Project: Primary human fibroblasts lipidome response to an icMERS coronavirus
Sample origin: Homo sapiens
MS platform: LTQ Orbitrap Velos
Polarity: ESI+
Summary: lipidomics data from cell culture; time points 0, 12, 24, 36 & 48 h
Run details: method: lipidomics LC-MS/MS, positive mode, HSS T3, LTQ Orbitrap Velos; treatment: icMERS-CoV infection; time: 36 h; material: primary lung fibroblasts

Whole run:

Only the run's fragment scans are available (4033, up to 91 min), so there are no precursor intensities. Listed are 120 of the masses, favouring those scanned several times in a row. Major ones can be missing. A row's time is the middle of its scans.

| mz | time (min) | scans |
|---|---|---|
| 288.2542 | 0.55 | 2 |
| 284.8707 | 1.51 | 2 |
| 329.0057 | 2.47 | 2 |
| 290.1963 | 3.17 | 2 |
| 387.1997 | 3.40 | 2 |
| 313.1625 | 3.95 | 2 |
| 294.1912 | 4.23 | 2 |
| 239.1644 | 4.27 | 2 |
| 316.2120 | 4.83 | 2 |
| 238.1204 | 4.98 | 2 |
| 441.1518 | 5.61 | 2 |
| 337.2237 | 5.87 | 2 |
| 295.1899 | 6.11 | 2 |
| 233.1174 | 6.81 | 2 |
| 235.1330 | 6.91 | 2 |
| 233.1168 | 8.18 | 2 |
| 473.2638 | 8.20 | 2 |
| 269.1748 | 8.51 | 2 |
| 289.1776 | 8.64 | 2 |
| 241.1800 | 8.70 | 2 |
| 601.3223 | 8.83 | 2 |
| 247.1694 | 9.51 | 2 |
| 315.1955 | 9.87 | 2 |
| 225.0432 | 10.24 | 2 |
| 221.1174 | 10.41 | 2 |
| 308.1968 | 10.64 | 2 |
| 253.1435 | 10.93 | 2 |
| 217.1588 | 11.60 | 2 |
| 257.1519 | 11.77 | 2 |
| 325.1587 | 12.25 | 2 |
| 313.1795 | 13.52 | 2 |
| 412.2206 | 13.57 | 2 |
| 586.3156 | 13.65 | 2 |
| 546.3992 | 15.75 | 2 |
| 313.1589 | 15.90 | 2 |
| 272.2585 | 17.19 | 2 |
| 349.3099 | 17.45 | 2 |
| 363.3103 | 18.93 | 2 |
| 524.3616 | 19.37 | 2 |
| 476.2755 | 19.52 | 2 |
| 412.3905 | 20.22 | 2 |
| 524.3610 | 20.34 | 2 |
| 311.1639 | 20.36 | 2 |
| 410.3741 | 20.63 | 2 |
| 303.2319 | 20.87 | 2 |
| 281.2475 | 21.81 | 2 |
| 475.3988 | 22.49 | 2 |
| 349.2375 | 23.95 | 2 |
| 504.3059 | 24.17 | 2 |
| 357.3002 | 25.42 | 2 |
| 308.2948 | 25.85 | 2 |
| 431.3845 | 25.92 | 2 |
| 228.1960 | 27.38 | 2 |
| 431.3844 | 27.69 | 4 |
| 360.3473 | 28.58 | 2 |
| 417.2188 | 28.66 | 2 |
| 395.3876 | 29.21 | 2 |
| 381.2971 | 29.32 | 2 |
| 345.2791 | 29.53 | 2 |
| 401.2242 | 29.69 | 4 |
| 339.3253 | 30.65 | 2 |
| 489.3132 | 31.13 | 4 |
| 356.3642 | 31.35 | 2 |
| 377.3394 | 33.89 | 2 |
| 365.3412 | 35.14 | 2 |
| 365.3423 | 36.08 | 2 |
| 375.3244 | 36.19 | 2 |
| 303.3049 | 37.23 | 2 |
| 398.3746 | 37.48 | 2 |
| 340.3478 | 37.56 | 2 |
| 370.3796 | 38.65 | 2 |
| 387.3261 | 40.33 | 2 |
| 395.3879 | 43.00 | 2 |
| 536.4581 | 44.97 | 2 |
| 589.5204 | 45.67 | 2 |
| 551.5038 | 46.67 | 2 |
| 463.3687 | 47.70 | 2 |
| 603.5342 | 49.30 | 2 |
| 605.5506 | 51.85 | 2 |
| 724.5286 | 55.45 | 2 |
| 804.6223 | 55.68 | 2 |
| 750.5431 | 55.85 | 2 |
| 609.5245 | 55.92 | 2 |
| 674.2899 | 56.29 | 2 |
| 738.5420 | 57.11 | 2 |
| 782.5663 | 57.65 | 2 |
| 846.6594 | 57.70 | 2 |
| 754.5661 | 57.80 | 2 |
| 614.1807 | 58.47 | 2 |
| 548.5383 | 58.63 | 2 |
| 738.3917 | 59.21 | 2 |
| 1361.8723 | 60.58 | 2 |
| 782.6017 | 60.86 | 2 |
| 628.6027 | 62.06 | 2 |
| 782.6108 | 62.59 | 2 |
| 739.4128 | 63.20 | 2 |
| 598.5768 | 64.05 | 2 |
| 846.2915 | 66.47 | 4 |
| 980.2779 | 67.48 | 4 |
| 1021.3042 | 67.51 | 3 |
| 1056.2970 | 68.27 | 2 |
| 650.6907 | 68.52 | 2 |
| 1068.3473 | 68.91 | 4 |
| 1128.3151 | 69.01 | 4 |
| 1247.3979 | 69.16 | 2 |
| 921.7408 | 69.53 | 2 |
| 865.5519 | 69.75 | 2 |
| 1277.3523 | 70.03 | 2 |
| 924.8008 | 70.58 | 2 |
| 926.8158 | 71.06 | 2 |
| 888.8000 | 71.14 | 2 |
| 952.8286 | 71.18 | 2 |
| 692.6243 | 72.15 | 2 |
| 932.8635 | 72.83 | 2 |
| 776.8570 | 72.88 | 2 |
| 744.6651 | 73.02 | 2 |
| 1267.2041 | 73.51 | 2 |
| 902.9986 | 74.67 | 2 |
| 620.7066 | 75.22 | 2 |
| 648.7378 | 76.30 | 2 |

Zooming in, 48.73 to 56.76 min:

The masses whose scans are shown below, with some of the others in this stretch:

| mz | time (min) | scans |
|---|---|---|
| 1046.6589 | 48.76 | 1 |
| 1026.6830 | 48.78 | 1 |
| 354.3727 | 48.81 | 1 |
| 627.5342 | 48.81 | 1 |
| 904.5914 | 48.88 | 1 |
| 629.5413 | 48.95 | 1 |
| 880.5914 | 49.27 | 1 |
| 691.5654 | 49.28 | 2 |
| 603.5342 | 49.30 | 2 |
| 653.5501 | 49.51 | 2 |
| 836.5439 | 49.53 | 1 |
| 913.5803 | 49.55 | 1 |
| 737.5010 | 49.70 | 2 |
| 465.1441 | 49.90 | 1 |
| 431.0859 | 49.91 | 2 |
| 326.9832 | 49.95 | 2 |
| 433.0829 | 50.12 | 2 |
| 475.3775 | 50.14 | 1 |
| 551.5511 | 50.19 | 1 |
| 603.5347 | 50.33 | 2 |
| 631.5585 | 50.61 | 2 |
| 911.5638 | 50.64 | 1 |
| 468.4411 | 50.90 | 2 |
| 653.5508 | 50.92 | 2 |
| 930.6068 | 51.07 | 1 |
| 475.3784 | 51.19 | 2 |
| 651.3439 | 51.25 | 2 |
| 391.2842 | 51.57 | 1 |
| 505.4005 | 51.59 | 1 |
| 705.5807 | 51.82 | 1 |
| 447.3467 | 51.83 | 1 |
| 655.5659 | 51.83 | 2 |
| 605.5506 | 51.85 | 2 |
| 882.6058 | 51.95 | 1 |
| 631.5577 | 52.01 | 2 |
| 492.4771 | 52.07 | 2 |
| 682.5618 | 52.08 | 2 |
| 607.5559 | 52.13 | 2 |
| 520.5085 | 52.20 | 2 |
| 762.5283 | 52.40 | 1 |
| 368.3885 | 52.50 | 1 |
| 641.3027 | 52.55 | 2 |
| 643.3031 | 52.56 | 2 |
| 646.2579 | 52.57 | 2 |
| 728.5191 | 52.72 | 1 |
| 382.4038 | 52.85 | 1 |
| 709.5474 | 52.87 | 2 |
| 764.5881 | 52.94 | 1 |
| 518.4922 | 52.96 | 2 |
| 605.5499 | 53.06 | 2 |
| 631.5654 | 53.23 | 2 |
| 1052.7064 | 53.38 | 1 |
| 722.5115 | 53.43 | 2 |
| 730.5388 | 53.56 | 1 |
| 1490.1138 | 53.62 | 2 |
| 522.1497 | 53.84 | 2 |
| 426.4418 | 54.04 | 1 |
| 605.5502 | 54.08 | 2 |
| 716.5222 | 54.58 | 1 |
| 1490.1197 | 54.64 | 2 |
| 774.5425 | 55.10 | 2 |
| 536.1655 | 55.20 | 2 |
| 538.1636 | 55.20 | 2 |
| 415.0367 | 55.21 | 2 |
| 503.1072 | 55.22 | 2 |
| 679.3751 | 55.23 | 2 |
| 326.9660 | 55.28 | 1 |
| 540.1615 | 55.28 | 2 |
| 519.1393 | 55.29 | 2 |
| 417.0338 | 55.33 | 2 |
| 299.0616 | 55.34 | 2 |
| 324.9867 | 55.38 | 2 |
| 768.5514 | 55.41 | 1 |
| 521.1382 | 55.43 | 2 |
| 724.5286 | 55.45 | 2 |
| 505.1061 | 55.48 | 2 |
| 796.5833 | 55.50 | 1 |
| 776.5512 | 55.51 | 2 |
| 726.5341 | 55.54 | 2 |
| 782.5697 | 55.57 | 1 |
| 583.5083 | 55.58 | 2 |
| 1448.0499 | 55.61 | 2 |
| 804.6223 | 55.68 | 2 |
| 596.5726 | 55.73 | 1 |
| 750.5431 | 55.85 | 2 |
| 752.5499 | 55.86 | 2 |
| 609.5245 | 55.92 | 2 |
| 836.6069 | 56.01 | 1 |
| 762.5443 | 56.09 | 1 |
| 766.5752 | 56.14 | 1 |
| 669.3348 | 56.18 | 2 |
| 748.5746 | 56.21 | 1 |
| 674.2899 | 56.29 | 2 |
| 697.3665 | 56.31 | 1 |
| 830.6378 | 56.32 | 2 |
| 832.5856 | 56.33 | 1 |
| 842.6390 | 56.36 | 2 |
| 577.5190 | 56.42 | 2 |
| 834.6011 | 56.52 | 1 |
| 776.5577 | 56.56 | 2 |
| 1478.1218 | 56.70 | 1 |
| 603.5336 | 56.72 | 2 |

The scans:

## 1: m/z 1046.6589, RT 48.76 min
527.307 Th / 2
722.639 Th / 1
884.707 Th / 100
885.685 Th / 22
Best ion formula, uncertain: C52H97NNaO18+. This ion alone may not settle the call.

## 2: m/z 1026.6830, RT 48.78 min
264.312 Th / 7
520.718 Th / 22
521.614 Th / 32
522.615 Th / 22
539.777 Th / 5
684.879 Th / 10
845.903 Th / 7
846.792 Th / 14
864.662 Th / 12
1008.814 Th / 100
Best ion formula, uncertain: C52H98NO18+. What was isolated is the M+2 isotope of that ion.

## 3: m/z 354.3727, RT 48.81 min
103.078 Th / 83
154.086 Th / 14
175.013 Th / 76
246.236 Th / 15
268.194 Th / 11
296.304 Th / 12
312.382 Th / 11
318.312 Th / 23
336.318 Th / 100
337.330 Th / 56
Low-mass fragments fit 154.086 C8H12NO2+. No formula scored well. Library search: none.

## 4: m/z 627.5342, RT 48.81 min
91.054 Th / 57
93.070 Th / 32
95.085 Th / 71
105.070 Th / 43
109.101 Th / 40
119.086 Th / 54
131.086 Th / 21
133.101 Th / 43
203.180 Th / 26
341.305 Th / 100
Best ion formula, uncertain: C41H71O4+.
Peak formulas, by exact mass:
91.054 C7H7+
93.070 C7H9+
95.085 C7H11+
105.070 C8H9+
109.101 C8H13+
119.086 C9H11+
131.086 C10H11+
133.101 C10H13+
203.180 C15H23+
341.305 C21H41O3+

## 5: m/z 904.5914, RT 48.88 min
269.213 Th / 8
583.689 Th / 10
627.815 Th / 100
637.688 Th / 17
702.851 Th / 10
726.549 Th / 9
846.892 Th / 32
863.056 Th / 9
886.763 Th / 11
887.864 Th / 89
Best ion formula, uncertain: C47H87NO13P+. Much of the strong signal is not assigned to this ion.

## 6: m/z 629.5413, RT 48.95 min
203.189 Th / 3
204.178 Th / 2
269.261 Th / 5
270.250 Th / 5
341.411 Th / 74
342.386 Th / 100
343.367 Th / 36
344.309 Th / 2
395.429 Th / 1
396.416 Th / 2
Best ion formula, uncertain: C41H71O4+. What was isolated is the M+2 isotope of that ion.

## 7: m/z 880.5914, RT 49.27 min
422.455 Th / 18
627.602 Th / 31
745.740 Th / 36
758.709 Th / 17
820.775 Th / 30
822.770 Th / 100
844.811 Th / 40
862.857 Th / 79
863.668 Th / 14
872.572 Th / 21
Best ion formula, uncertain: C45H87NO13P+. Much of the strong signal is not assigned to this ion.

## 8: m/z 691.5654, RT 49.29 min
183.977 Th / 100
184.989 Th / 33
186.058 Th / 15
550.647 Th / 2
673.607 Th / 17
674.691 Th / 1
Reads as inorganic or metal-containing ion. (p = 0.65)

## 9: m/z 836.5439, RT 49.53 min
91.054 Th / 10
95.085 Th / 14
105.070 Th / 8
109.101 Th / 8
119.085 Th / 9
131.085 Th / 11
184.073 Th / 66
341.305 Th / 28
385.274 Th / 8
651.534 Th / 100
PS 40:6, C46H78NO10P, [M+H]+; phosphatidylserine by its class-specific fragments.
Peak formulas, by exact mass:
91.054 C7H7+
95.085 C7H11+
105.070 C8H9+
109.101 C8H13+
119.085 C9H11+
131.085 C10H11+
341.305 C21H41O3+
385.274 C25H37O3+

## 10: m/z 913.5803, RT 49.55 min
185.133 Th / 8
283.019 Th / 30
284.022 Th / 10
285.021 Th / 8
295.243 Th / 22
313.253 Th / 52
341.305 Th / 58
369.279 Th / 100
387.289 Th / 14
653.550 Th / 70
Likely formula C49H85O13P ([M+H]+, ion C49H86O13P+). (p = 0.95). Class: Glycerophospholipids.
Peak formulas, by exact mass:
185.133 C14H17+
295.243 C22H31+
313.253 C22H33O+
341.305 C21H41O3+
369.279 C25H37O2+
387.289 C25H39O3+

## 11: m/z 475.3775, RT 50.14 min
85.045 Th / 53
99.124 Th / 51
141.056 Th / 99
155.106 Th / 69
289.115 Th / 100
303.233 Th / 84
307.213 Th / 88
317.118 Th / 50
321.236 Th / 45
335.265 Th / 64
Composition C30H51O4+; not identified further. A better scan would help confirm this. Much of the strong signal is not assigned to this ion.

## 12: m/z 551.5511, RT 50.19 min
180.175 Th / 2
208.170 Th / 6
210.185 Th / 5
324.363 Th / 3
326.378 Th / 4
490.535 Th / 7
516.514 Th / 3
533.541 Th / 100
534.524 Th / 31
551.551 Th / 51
Composition C35H71N2O2+; not identified further. (p = 1.00).
Peak formulas, by exact mass:
208.170 C13H22NO+
210.185 C13H24NO+
490.535 C34H68N+
533.541 C35H69N2O+
534.524 C35H68NO2+
551.551 C35H71N2O2+ precursor

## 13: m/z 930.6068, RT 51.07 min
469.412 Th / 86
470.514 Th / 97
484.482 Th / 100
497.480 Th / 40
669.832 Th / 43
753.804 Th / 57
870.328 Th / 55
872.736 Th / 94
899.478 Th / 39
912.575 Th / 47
Best ion formula, uncertain: C49H89NO13P+. Much of the strong signal is not assigned to this ion.

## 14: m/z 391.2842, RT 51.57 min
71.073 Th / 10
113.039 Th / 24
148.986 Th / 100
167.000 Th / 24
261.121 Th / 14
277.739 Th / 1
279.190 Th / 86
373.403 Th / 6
Best ion formula, uncertain: C24H39O4+. Much of the strong signal is not assigned to this ion.

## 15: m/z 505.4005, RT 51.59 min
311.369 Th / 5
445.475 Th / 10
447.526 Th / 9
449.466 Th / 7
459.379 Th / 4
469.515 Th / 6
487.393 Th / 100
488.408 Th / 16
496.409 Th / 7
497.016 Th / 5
Best ion formula, uncertain: C30H53N2O4+. A better scan would help confirm this.

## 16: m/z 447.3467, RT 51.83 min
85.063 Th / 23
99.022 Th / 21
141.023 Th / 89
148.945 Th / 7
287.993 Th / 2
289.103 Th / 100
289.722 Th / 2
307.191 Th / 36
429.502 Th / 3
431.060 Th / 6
Best ion formula, uncertain: C28H47O4+. Much of the strong signal is not assigned to this ion.

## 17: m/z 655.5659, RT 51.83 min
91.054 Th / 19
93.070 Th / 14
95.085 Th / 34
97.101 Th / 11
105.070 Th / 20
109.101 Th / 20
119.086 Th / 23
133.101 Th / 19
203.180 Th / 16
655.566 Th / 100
Likely formula C43H76O5 ([M+H-H2O]+, ion C43H75O4+). (p = 0.97). Class: Glycerolipids.
Peak formulas, by exact mass:
91.054 C7H7+
93.070 C7H9+
95.085 C7H11+
97.101 C7H13+
105.070 C8H9+
109.101 C8H13+
119.086 C9H11+
133.101 C10H13+
203.180 C15H23+
655.566 C43H75O4+ precursor

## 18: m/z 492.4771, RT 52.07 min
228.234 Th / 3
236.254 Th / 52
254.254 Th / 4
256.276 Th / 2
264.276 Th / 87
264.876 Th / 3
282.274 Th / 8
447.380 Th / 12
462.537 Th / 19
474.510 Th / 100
Best ion formula, uncertain: C32H62NO2+. Much of the strong signal is not assigned to this ion.

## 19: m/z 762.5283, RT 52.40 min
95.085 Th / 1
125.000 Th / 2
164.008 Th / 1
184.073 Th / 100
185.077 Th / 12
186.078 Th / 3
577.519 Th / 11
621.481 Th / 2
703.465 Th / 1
Likely formula C40H76NO10P ([M+H]+, ion C40H77NO10P+). (p = 1.00).
Peak formulas, by exact mass:
184.073 C5H15NO4P+
577.519 C37H69O4+

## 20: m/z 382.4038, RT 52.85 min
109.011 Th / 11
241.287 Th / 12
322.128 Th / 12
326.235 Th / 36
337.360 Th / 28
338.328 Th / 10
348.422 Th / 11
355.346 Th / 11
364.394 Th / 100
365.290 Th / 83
Best ion formula, uncertain: C25H52NO+. Much of the strong signal is not assigned to this ion.

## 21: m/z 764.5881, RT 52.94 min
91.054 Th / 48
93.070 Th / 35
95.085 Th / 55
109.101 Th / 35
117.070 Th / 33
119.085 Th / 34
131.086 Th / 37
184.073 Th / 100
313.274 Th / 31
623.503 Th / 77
Low-mass fragments fit 131.086 C10H11+, 119.085 C9H11+, 117.070 C9H9+, 109.101 C8H13+, 95.085 C7H11+, 93.070 C7H9+, 91.054 C7H7+. Possible markers: 91.054 (benzyl or tropylium). No formula scored well. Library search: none.

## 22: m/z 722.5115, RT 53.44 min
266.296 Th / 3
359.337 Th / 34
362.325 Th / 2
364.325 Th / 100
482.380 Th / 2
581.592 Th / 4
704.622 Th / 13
Composition C41H73NO7P+; not identified further. (p = 0.98) Class: Glycerophospholipids. A better scan would help confirm this.

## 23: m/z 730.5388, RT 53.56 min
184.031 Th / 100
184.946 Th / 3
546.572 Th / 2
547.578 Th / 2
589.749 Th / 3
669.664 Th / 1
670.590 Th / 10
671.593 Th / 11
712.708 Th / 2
Best ion formula, uncertain: C40H77NO8P+. (p = 0.71)

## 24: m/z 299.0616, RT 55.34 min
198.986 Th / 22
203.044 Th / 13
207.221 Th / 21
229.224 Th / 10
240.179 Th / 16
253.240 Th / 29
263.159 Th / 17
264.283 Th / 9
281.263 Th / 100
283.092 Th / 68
Best ion formula, uncertain: C12H16N2O3PS+. A better scan would help confirm this. Much of the strong signal is not assigned to this ion.

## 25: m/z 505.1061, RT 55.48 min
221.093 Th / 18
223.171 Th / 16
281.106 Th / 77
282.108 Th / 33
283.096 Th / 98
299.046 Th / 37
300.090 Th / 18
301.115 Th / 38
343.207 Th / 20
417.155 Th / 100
Reads as siloxane background ion. A better scan would help confirm this. (p = 0.93)

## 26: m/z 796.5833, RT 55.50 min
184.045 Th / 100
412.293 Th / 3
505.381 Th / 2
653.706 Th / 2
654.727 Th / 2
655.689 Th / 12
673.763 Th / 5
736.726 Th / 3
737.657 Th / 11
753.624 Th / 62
Best ion formula, uncertain: C45H83NO8P+. A better scan would help confirm this.

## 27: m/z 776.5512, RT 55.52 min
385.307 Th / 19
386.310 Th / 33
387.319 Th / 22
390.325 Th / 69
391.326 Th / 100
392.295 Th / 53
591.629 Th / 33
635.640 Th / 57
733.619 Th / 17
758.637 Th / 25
Best ion formula, uncertain: C45H77NO7P+. What was isolated is the M+2 isotope of that ion.

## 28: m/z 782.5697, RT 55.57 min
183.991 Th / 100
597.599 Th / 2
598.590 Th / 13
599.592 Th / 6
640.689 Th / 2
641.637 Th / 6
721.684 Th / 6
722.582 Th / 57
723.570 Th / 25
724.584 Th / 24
Best ion formula, uncertain: C44H81NO8P+. A better scan would help confirm this.

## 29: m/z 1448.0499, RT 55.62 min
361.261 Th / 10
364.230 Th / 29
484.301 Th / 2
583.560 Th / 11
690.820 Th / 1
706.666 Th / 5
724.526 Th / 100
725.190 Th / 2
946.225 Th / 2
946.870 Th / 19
Composition C82H149N2O14P2+; not identified further. This ion alone may not settle the call. Much of the strong signal is not assigned to this ion.

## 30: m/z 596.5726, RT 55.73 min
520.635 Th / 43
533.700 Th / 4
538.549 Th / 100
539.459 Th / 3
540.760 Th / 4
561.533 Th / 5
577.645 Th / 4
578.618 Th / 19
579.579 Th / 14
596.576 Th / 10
Reads as inorganic or metal-containing ion. (p = 0.65)

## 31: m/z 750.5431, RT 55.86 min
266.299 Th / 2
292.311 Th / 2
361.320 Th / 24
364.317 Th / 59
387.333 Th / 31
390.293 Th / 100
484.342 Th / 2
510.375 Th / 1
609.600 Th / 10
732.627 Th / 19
Composition C43H77NO7P+; not identified further. A better scan would help confirm this. (p = 0.98)

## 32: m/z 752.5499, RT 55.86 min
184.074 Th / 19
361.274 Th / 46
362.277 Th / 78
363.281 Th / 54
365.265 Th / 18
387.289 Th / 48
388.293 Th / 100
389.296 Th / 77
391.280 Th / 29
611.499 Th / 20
Best ion formula, uncertain: C43H77NO7P+. (p = 0.85) Class: Glycerophospholipids. What was isolated is the M+2 isotope of that ion.

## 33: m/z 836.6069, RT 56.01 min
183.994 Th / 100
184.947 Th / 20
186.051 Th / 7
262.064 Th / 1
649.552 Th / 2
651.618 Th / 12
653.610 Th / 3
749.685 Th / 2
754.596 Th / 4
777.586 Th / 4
A weak lead: PC 40:6, C48H84NO8P, [M+H]+. What was isolated is the M+2 isotope of that ion. (p = 0.51)

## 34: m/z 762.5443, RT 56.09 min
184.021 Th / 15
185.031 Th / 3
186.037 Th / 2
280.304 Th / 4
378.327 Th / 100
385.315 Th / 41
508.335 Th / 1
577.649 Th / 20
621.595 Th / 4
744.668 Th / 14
Best ion formula, uncertain: C44H77NO7P+. (p = 0.74) Class: Glycerophospholipids. A better scan would help confirm this.

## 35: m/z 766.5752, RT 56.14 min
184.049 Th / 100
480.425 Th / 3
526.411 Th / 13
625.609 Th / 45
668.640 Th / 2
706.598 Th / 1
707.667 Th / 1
Best ion formula, uncertain: C44H81NO7P+. (p = 0.74) Class: Glycerophospholipids.

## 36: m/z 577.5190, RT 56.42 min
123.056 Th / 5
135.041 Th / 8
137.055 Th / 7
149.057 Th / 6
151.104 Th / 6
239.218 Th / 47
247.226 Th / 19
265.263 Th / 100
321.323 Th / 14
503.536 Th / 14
Composition C37H69O4+; not identified further. A better scan would help confirm this. Much of the strong signal is not assigned to this ion.

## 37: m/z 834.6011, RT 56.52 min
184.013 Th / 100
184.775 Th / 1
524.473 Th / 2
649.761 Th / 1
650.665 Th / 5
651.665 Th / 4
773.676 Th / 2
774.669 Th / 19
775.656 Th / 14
Best ion formula, uncertain: C48H85NO8P+. (p = 0.61)

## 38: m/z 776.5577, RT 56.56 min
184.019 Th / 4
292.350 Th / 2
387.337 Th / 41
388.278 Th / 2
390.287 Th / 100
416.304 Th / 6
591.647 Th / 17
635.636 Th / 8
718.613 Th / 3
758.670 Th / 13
Composition C45H79NO7P+; not identified further. A better scan would help confirm this.

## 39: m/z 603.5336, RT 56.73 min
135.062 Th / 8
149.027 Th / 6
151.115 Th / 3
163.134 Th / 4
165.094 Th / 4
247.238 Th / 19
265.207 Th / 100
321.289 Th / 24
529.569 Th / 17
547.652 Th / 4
Composition C39H71O4+; not identified further. A better scan would help confirm this. Much of the strong signal is not assigned to this ion.

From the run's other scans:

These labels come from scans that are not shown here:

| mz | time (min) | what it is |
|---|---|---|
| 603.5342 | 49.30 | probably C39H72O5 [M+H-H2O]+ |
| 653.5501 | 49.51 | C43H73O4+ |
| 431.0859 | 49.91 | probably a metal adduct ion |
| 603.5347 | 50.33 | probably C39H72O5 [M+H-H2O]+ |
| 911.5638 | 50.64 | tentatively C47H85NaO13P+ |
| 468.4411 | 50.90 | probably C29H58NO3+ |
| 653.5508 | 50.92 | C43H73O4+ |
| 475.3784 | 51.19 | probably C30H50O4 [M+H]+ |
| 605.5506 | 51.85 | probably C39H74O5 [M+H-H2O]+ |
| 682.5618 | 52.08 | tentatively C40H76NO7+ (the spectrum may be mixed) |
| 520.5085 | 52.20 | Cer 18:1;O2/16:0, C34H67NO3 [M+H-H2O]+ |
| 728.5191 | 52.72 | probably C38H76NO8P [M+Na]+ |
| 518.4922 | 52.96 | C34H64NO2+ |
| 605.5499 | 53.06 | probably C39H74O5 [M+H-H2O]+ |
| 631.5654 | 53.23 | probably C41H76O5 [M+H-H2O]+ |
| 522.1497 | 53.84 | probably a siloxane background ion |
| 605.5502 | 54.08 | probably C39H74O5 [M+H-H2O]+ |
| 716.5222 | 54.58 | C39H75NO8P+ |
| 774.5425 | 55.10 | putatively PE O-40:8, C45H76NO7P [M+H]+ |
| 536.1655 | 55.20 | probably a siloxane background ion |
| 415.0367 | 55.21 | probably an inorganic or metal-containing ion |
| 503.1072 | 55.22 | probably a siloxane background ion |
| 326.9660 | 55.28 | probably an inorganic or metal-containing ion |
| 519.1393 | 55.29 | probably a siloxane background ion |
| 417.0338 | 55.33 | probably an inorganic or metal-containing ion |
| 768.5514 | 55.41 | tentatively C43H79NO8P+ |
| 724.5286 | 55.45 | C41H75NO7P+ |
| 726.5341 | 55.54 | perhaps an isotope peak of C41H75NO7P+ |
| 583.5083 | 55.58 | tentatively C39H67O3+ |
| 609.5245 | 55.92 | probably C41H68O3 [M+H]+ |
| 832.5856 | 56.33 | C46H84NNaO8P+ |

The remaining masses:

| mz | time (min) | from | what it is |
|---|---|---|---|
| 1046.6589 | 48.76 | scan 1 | tentatively C52H97NNaO18+ |
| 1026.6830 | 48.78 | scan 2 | perhaps an isotope peak of C52H98NO18+ |
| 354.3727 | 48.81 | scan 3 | unknown |
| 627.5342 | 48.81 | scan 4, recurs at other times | tentatively C41H71O4+ (perhaps background, or a peak's tail) |
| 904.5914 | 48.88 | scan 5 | tentatively C47H87NO13P+ (the spectrum may be mixed) |
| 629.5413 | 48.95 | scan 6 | perhaps an isotope peak of C41H71O4+ |
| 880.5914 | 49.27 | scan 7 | tentatively C45H87NO13P+ (the spectrum may be mixed) |
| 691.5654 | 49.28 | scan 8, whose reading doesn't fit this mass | unknown |
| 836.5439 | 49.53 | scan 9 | PS 40:6, C46H78NO10P [M+H]+ |
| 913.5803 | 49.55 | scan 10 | probably C49H85O13P [M+H]+ |
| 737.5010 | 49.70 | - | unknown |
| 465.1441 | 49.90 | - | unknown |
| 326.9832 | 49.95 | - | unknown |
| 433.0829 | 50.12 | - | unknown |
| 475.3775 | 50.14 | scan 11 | probably C30H51O4+ (the spectrum may be mixed) |
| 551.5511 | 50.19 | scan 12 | C35H71N2O2+ |
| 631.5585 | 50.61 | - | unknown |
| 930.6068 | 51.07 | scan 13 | tentatively C49H89NO13P+ (the spectrum may be mixed) |
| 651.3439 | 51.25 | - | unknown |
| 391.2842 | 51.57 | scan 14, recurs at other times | tentatively C24H39O4+ (the spectrum may be mixed) (perhaps background, or a peak's tail) |
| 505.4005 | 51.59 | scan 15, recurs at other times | tentatively C30H53N2O4+ (perhaps background, or a peak's tail) |
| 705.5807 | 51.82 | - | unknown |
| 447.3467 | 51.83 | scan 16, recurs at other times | tentatively C28H47O4+ (the spectrum may be mixed) (perhaps background, or a peak's tail) |
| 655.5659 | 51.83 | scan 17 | probably C43H76O5 [M+H-H2O]+ |
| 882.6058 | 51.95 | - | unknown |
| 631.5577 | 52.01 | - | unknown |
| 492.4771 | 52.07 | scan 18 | tentatively C32H62NO2+ (the spectrum may be mixed) |
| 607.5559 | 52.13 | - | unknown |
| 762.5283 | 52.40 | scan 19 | probably C40H76NO10P [M+H]+ |
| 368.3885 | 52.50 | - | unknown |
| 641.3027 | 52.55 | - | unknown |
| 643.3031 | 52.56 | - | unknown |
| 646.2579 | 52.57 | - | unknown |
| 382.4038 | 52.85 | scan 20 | tentatively C25H52NO+ (the spectrum may be mixed) |
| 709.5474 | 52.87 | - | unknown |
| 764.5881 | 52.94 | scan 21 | unknown |
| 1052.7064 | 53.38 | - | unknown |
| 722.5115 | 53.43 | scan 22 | probably C41H73NO7P+ |
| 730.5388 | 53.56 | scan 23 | tentatively C40H77NO8P+ |
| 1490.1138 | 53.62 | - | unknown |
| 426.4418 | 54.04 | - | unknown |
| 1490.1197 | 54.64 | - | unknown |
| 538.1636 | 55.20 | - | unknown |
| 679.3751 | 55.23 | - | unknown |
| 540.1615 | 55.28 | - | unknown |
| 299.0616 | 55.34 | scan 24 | tentatively C12H16N2O3PS+ (the spectrum may be mixed) |
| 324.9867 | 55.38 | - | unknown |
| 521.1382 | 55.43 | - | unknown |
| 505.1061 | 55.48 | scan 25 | probably a siloxane background ion |
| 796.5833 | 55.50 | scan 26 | tentatively C45H83NO8P+ |
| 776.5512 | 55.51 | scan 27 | perhaps an isotope peak of C45H77NO7P+ |
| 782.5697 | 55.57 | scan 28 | tentatively C44H81NO8P+ |
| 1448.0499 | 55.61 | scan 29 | probably C82H149N2O14P2+ (the spectrum may be mixed) |
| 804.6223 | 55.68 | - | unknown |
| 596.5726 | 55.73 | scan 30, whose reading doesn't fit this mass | unknown |
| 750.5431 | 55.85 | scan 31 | probably C43H77NO7P+ |
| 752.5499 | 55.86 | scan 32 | perhaps an isotope peak of C43H77NO7P+ |
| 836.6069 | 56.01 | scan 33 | perhaps an isotope peak of C48H85NO8P+ |
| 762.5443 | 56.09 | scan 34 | tentatively C44H77NO7P+ |
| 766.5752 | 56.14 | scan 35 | tentatively C44H81NO7P+ |
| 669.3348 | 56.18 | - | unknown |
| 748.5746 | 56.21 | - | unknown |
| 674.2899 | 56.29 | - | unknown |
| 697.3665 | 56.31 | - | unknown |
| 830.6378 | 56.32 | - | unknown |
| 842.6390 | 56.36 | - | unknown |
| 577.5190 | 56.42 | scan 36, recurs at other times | probably C37H69O4+ (the spectrum may be mixed) (perhaps background, or a peak's tail) |
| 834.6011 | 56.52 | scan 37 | tentatively C48H85NO8P+ |
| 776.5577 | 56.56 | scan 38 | probably C45H79NO7P+ |
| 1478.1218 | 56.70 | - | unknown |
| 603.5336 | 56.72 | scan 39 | probably C39H71O4+ (the spectrum may be mixed) |